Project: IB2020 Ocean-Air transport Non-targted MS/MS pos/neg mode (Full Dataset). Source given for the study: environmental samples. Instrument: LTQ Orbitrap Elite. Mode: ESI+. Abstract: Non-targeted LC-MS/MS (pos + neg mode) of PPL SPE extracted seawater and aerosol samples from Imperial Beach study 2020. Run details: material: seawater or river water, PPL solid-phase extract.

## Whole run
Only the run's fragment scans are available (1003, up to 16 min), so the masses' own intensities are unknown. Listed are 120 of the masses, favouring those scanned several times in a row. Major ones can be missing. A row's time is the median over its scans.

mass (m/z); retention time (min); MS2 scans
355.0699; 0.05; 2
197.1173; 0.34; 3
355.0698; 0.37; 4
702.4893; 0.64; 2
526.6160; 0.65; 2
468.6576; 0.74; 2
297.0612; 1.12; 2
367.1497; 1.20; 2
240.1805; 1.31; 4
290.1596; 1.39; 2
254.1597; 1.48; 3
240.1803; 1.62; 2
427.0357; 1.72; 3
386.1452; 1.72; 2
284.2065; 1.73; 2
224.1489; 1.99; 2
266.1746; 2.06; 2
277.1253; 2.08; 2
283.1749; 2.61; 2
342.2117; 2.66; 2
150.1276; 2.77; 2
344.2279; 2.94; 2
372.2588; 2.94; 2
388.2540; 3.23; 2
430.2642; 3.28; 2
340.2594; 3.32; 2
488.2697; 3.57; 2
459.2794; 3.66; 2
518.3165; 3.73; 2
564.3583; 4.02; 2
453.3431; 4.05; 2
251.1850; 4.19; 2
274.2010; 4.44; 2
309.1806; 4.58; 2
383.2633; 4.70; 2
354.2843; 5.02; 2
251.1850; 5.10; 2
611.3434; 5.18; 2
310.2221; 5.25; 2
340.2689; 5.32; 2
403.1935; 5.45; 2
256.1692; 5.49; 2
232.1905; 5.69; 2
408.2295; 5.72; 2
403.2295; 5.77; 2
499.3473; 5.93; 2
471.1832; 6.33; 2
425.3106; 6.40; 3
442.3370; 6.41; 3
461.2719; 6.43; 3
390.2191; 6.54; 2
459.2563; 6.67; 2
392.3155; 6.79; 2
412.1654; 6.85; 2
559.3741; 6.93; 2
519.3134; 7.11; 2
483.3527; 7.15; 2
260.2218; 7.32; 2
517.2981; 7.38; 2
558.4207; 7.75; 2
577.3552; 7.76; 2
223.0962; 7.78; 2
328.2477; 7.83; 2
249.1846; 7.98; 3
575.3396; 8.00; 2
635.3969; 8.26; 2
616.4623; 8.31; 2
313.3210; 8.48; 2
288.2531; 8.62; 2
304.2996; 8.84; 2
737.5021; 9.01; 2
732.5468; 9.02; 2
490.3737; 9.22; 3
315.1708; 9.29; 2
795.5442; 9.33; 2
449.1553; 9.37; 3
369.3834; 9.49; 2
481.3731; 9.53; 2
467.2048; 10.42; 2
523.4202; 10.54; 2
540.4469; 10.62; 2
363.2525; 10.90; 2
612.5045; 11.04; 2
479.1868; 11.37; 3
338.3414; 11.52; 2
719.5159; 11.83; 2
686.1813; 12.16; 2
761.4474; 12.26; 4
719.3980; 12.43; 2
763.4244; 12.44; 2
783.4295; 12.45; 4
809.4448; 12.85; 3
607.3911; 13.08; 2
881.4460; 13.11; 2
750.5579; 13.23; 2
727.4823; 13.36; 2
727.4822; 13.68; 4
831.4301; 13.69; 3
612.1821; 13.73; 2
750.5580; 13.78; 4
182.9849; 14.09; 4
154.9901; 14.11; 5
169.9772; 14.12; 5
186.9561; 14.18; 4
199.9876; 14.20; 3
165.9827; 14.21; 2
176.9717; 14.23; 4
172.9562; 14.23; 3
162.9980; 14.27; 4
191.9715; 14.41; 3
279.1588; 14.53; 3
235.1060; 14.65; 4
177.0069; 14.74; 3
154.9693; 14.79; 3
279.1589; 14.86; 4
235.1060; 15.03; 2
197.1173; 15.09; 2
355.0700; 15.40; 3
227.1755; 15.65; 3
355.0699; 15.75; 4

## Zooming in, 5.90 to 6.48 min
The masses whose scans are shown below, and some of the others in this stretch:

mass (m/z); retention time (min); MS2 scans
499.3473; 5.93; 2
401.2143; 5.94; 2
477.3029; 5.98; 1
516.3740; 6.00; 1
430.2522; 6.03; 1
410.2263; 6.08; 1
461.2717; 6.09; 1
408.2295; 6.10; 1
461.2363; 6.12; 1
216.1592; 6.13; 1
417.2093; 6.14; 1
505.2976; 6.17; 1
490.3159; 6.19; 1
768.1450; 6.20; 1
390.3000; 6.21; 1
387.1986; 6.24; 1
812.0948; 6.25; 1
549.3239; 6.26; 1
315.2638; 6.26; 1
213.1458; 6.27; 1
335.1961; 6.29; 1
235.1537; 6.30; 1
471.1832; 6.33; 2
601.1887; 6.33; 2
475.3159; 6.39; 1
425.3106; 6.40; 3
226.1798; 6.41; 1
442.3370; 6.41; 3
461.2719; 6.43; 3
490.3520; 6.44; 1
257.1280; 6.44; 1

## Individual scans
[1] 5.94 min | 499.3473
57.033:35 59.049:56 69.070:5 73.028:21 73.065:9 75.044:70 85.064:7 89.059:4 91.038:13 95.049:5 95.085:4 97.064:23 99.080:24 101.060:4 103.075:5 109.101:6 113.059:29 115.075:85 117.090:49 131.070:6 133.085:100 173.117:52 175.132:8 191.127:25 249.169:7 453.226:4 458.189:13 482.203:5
Ion C24H51O10+, likely [M+H]+ of C24H50O10; structure open. Estimated probability 0.91.
Assigned peaks: m/z 249.169 C12H25O5+; m/z 191.127 C9H19O4+; m/z 175.132 C9H19O3+; m/z 173.117 C9H17O3+; m/z 133.085 C6H13O3+; m/z 131.070 C6H11O3+; m/z 117.090 C6H13O2+; m/z 115.075 C6H11O2+; m/z 113.059 C6H9O2+; m/z 109.101 C8H13+; m/z 103.075 C5H11O2+; m/z 99.080 C6H11O+; m/z 97.064 C6H9O+; m/z 95.085 C7H11+; m/z 95.049 C6H7O+; m/z 91.038 C3H7O3+; m/z 89.059 C4H9O2+; m/z 85.064 C5H9O+; m/z 75.044 C3H7O2+; m/z 73.065 C4H9O+; m/z 73.028 C3H5O2+; m/z 69.070 C5H9+; m/z 59.049 C3H7O+; m/z 57.033 C3H5O+

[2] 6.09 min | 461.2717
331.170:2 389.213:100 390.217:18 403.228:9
Ion C21H42NaO9+, likely [M+Na]+ of C21H42O9; structure open. Another ion of the same compound would help confirm this. Estimated probability 0.92.
Assigned peaks: m/z 403.228 C18H36NaO8+; m/z 389.213 C17H34NaO8+

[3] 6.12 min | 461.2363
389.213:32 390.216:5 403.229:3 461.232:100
Ion C20H38NaO10+, likely [M+Na]+ of C20H38O10; structure open. Estimated probability 0.97. Likely class: Carboxylic acids and derivatives.
Assigned peaks: m/z 461.232 C20H38NaO10+ precursor; m/z 403.229 C18H36NaO8+; m/z 389.213 C17H34NaO8+
Structure candidates for C20H38O10 [M+Na]+, most likely first: 12% CC(COC(C)COC(C)COC(C)COC(C)COC(C)C(=O)O)OCC(=O)O (in silico); 7% C=CCOCCOCCOCCOCCOCCOCCOCCOCCC(=O)O; 81% something else

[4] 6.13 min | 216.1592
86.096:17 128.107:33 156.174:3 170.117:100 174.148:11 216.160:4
Best structure, with high confidence: Ethyl 3-(N-butylacetamido)propionate, CCCCN(CCC(=O)OCC)C(C)=O (C11H21NO3, [M+H]+). Estimated probability 0.95. Likely class: Carboxylic acids and derivatives.
Assigned peaks: m/z 216.160 C11H22NO3+ precursor; m/z 174.148 C9H20NO2+; m/z 170.117 C9H16NO2+; m/z 128.107 C7H14NO+ (*CN(CCCC)C(C)=O); m/z 86.096 C5H12N+
Structure candidates for C11H21NO3 [M+H]+, most likely first: 95% Ethyl 3-(N-butylacetamido)propionate, CCCCN(CCC(=O)OCC)C(C)=O; 5% something else

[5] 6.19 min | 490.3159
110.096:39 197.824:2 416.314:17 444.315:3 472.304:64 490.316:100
Ion formula C28H44NO6+; adduct and structure open. Estimated probability 0.99.
Assigned peaks: m/z 490.316 C28H44NO6+ precursor; m/z 472.304 C28H42NO5+; m/z 416.314 C26H42NO3+; m/z 110.096 C7H12N+
Structure candidates for C28H43NO6 [M+H]+, most likely first: 18% Borrelidin, CC1CC(C)CC(C)C(O)C(C#N)=CC=CCC(C2CCCC2C(=O)O)OC(=O)CC(O)C(C)C1; 82% something else

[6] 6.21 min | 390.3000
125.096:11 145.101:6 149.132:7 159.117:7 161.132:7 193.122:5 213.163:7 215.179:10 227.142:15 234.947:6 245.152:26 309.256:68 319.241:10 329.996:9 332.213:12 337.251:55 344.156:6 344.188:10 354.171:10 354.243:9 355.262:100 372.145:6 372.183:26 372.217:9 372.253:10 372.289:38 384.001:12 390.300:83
Ion C24H40NO3+, likely [M+H]+ of C24H39NO3; structure open. Estimated probability 0.75. Likely class: Steroids and steroid derivatives.
Assigned peaks: m/z 390.300 C24H40NO3+ precursor; m/z 372.289 C24H38NO2+; m/z 355.262 C24H35O2+; m/z 337.251 C24H33O+; m/z 319.241 C24H31+; m/z 309.256 C23H33+; m/z 245.152 C16H21O2+; m/z 215.179 C16H23+; m/z 213.163 C16H21+; m/z 193.122 C12H17O2+; m/z 161.132 C12H17+; m/z 149.132 C11H17+; m/z 145.101 C11H13+; m/z 125.096 C8H13O+

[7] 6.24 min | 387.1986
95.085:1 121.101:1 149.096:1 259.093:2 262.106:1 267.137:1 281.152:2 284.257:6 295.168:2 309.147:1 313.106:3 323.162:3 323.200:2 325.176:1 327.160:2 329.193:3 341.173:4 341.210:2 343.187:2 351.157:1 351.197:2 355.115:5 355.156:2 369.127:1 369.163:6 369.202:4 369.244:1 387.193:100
By mass alone: 149.096 C10H13O+, 121.101 C9H13+, 95.085 C7H11+. Formula: undetermined. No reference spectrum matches.

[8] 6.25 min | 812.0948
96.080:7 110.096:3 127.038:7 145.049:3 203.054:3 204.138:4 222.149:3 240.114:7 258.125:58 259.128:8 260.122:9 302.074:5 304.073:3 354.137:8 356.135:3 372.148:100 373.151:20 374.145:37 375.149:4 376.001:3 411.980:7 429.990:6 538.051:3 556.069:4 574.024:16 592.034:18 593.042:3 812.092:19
By mass alone: 127.038 C6H7O3+, 96.080 C6H10N+. Formula: undetermined. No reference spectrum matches.

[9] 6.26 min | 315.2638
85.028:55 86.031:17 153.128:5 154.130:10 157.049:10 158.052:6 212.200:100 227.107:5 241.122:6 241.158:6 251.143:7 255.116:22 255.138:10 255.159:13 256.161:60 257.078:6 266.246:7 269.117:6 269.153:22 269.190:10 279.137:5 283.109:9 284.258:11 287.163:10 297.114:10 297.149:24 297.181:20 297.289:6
Tentative composition C17H35N2O3+.

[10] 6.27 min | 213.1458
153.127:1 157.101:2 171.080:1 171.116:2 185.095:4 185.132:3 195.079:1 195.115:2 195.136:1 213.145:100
By mass alone: 153.127 C10H17O+. Formula: undetermined. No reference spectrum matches.

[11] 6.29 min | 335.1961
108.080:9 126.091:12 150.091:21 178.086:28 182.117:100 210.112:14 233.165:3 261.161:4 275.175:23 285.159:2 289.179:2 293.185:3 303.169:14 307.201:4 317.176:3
Ion C18H27N2O4+, likely [M+H]+ of C18H26N2O4; structure open. Estimated probability 0.85.
Assigned peaks: m/z 307.201 C17H27N2O3+; m/z 303.169 C17H23N2O3+; m/z 275.175 C16H23N2O2+; m/z 210.112 C11H16NO3+; m/z 182.117 C10H16NO2+; m/z 178.086 C10H12NO2+; m/z 150.091 C9H12NO+; m/z 126.091 C7H12NO+; m/z 108.080 C7H10N+

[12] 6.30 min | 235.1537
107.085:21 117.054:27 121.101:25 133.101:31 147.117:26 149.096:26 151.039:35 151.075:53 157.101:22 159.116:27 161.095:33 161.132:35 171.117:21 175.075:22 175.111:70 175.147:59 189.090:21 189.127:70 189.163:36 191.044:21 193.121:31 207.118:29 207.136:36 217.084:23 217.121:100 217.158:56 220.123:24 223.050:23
Ion formula C11H23O5+; adduct and structure open. A better scan would help confirm this.

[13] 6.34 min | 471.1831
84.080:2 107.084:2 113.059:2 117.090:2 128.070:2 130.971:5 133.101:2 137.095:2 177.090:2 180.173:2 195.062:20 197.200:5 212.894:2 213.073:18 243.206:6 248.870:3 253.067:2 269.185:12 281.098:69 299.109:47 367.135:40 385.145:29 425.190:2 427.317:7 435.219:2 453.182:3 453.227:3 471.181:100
Likely CC(O)CC(=O)OC(C)CC(=O)OC(C)CC(=O)OC(C)CC(=O)OC(C)CC(=O)O (C20H32O11, [M+Na]+). Estimated probability 0.76. Likely class: Carboxylic acids and derivatives.
Assigned peaks: m/z 471.181 C20H32NaO11+ precursor; m/z 385.145 C16H26NaO9+; m/z 367.135 C16H24NaO8+; m/z 299.109 C12H20NaO7+; m/z 281.098 C12H18NaO6+; m/z 213.073 C8H14NaO5+; m/z 195.062 C8H12NaO4+
Structure candidates for C20H32O11 [M+Na]+, most likely first: 76% CC(O)CC(=O)OC(C)CC(=O)OC(C)CC(=O)OC(C)CC(=O)OC(C)CC(=O)O; 24% something else

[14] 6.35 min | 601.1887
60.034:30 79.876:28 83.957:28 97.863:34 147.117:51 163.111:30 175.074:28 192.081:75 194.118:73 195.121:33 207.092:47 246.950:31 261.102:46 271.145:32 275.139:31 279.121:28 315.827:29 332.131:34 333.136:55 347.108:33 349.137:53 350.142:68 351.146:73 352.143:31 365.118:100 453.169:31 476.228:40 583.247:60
Tentative composition C28H34NaO13+. A better scan would help confirm this.

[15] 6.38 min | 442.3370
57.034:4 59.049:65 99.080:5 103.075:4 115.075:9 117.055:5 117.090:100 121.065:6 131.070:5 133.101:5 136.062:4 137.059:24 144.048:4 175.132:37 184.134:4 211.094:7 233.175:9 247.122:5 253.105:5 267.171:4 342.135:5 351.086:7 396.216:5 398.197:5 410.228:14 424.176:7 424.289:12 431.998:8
Likely PPG (7), CC(O)COC(C)COC(C)COC(C)COC(C)COC(C)COC(C)CO (C21H44O8, [M+NH4]+). Estimated probability 0.85. Likely class: Organooxygen compounds.
Assigned peaks: m/z 175.132 C9H19O3+; m/z 137.059 C8H9O2+; m/z 133.101 C10H13+; m/z 131.070 C6H11O3+; m/z 121.065 C8H9O+; m/z 117.090 C6H13O2+; m/z 117.055 C5H9O3+; m/z 115.075 C6H11O2+; m/z 103.075 C5H11O2+ (*C(C)OCC(C)O); m/z 99.080 C6H11O+; m/z 59.049 C3H7O+
Structure candidates for C21H44O8 [M+NH4]+, most likely first: 85% PPG (7), CC(O)COC(C)COC(C)COC(C)COC(C)COC(C)COC(C)CO; 15% something else

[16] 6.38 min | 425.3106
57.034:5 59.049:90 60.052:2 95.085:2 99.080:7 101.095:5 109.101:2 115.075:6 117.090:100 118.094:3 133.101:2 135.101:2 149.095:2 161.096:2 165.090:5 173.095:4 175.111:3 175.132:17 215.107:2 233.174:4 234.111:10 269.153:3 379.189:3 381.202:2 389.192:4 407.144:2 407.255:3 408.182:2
Appears at about the same time as scan 15, and together they fit one molecule, C21H44O8, as [M+NH4]+ there and [M+H]+ here. [M+H]+ of C21H44O8. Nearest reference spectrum PPG (7), CC(O)COC(C)COC(C)COC(C)COC(C)COC(C)COC(C)CO; the fit is partial, so an isomer is as likely. Class: Organooxygen compounds.
Assigned peaks: m/z 233.174 C12H25O4+; m/z 175.132 C9H19O3+; m/z 117.090 C6H13O2+; m/z 101.095 C6H13O+; m/z 99.080 C6H11O+; m/z 59.049 C3H7O+; m/z 57.034 C3H5O+

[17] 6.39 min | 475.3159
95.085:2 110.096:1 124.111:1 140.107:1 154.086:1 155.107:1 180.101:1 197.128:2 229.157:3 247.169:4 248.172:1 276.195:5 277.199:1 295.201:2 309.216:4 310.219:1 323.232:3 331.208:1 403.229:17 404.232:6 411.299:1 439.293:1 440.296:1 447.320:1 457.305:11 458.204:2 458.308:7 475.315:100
Tentative composition C27H43N2O5+. Estimated probability 0.84.
Assigned peaks: m/z 475.315 C27H43N2O5+ precursor; m/z 457.305 C27H41N2O4+; m/z 447.320 C26H43N2O4+; m/z 439.293 C27H39N2O3+; m/z 411.299 C26H39N2O2+; m/z 323.232 C18H31N2O3+; m/z 309.216 C17H29N2O3+; m/z 295.201 C16H27N2O3+; m/z 276.195 C17H26NO2+; m/z 247.169 C16H23O2+; m/z 229.157 C16H21O+; m/z 197.128 C10H17N2O2+; m/z 180.101 C10H14NO2+; m/z 154.086 C8H12NO2+; m/z 140.107 C8H14NO+; m/z 124.111 C8H14N+; m/z 110.096 C7H12N+; m/z 95.085 C7H11+

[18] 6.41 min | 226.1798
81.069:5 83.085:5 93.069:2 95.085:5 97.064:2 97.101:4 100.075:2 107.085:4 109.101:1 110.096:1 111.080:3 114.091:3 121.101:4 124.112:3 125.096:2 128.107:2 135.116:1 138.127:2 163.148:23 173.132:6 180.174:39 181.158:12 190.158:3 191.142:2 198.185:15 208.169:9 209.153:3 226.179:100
Ion formula C13H24NO2+; adduct and structure open. Estimated probability 1.00.
Assigned peaks: m/z 226.179 C13H24NO2+ precursor; m/z 209.153 C13H21O2+; m/z 208.169 C13H22NO+; m/z 198.185 C12H24NO+; m/z 191.142 C13H19O+; m/z 190.158 C13H20N+; m/z 181.158 C12H21O+; m/z 180.174 C12H22N+; m/z 173.132 C13H17+; m/z 163.148 C12H19+; m/z 138.127 C9H16N+; m/z 128.107 C7H14NO+; m/z 125.096 C8H13O+; m/z 124.112 C8H14N+; m/z 121.101 C9H13+; m/z 114.091 C6H12NO+; m/z 111.080 C7H11O+; m/z 107.085 C8H11+; m/z 100.075 C5H10NO+; m/z 97.101 C7H13+; m/z 97.064 C6H9O+; m/z 95.085 C7H11+; m/z 93.069 C7H9+; m/z 83.085 C6H11+; m/z 81.069 C6H9+

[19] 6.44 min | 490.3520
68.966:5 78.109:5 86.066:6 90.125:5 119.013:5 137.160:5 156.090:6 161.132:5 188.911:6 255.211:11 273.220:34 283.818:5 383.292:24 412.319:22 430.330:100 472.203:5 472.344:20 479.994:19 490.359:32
Tentative composition C29H48NO5+. A better scan would help confirm this. Estimated probability 0.90.
Assigned peaks: m/z 430.330 C27H44NO3+; m/z 412.319 C27H42NO2+; m/z 383.292 C26H39O2+; m/z 273.220 C19H29O+; m/z 161.132 C12H17+
Structure candidates for C29H47NO5 [M+H]+, most likely first: 12% CC(=O)OC1CC2C3CCC4C(=O)C(O)CCC4(C)C3CCC2(C)C1C(C)C1NCC(C)CC1O; 88% something else

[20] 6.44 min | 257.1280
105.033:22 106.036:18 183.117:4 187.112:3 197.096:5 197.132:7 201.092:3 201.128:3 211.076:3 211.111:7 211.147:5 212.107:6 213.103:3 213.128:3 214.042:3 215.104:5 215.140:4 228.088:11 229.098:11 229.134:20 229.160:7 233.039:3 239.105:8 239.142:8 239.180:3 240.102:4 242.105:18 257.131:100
Tentative composition C15H17N2O2+.

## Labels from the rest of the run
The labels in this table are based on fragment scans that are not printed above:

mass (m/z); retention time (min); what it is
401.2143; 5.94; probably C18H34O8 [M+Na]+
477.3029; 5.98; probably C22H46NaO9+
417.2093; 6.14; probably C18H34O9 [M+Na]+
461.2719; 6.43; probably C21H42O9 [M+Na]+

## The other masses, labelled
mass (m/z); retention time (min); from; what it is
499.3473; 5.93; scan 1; probably C24H50O10 [M+H]+
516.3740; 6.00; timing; probably [M+NH4]+ of the molecule that gives 499.3473 (C24H50O10)
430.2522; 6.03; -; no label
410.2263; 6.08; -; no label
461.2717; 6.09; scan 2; probably C21H42O9 [M+Na]+
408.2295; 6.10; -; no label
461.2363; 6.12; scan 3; probably C20H38O10 [M+Na]+
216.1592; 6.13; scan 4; Ethyl 3-(N-butylacetamido)propionate, C11H21NO3 [M+H]+
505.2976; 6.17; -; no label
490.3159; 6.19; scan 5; C28H44NO6+
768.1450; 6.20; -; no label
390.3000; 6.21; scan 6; probably C24H39NO3 [M+H]+
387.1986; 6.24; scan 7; no label
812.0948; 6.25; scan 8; no label
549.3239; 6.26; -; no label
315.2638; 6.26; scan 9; tentatively C17H35N2O3+
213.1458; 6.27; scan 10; no label
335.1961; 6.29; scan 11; probably C18H26N2O4 [M+H]+
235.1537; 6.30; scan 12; probably C11H23O5+
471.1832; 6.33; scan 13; likely CC(O)CC(=O)OC(C)CC(=O)OC(C)CC(=O)OC(C)CC(=O)OC(C)CC(=O)O, C20H32O11 [M+Na]+
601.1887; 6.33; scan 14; tentatively C28H34NaO13+
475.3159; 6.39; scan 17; tentatively C27H43N2O5+
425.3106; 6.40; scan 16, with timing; probably [M+H]+ of the molecule that gives 442.3370 (likely PPG (7)), usually a lab contaminant
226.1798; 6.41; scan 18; C13H24NO2+
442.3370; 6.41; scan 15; likely PPG (7), C21H44O8 [M+NH4]+, usually a lab contaminant
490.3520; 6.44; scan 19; tentatively C29H48NO5+
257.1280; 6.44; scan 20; tentatively C15H17N2O2+

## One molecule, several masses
- At 5.93 min, 2 masses probably come from one molecule, C24H50O10: 499.3473 [M+H]+ and 516.3740 [M+NH4]+.
- At 6.41 min, 2 masses probably come from one molecule, likely PPG (7) (C21H44O8), usually a lab contaminant: 442.3370 [M+NH4]+ and 425.3106 [M+H]+.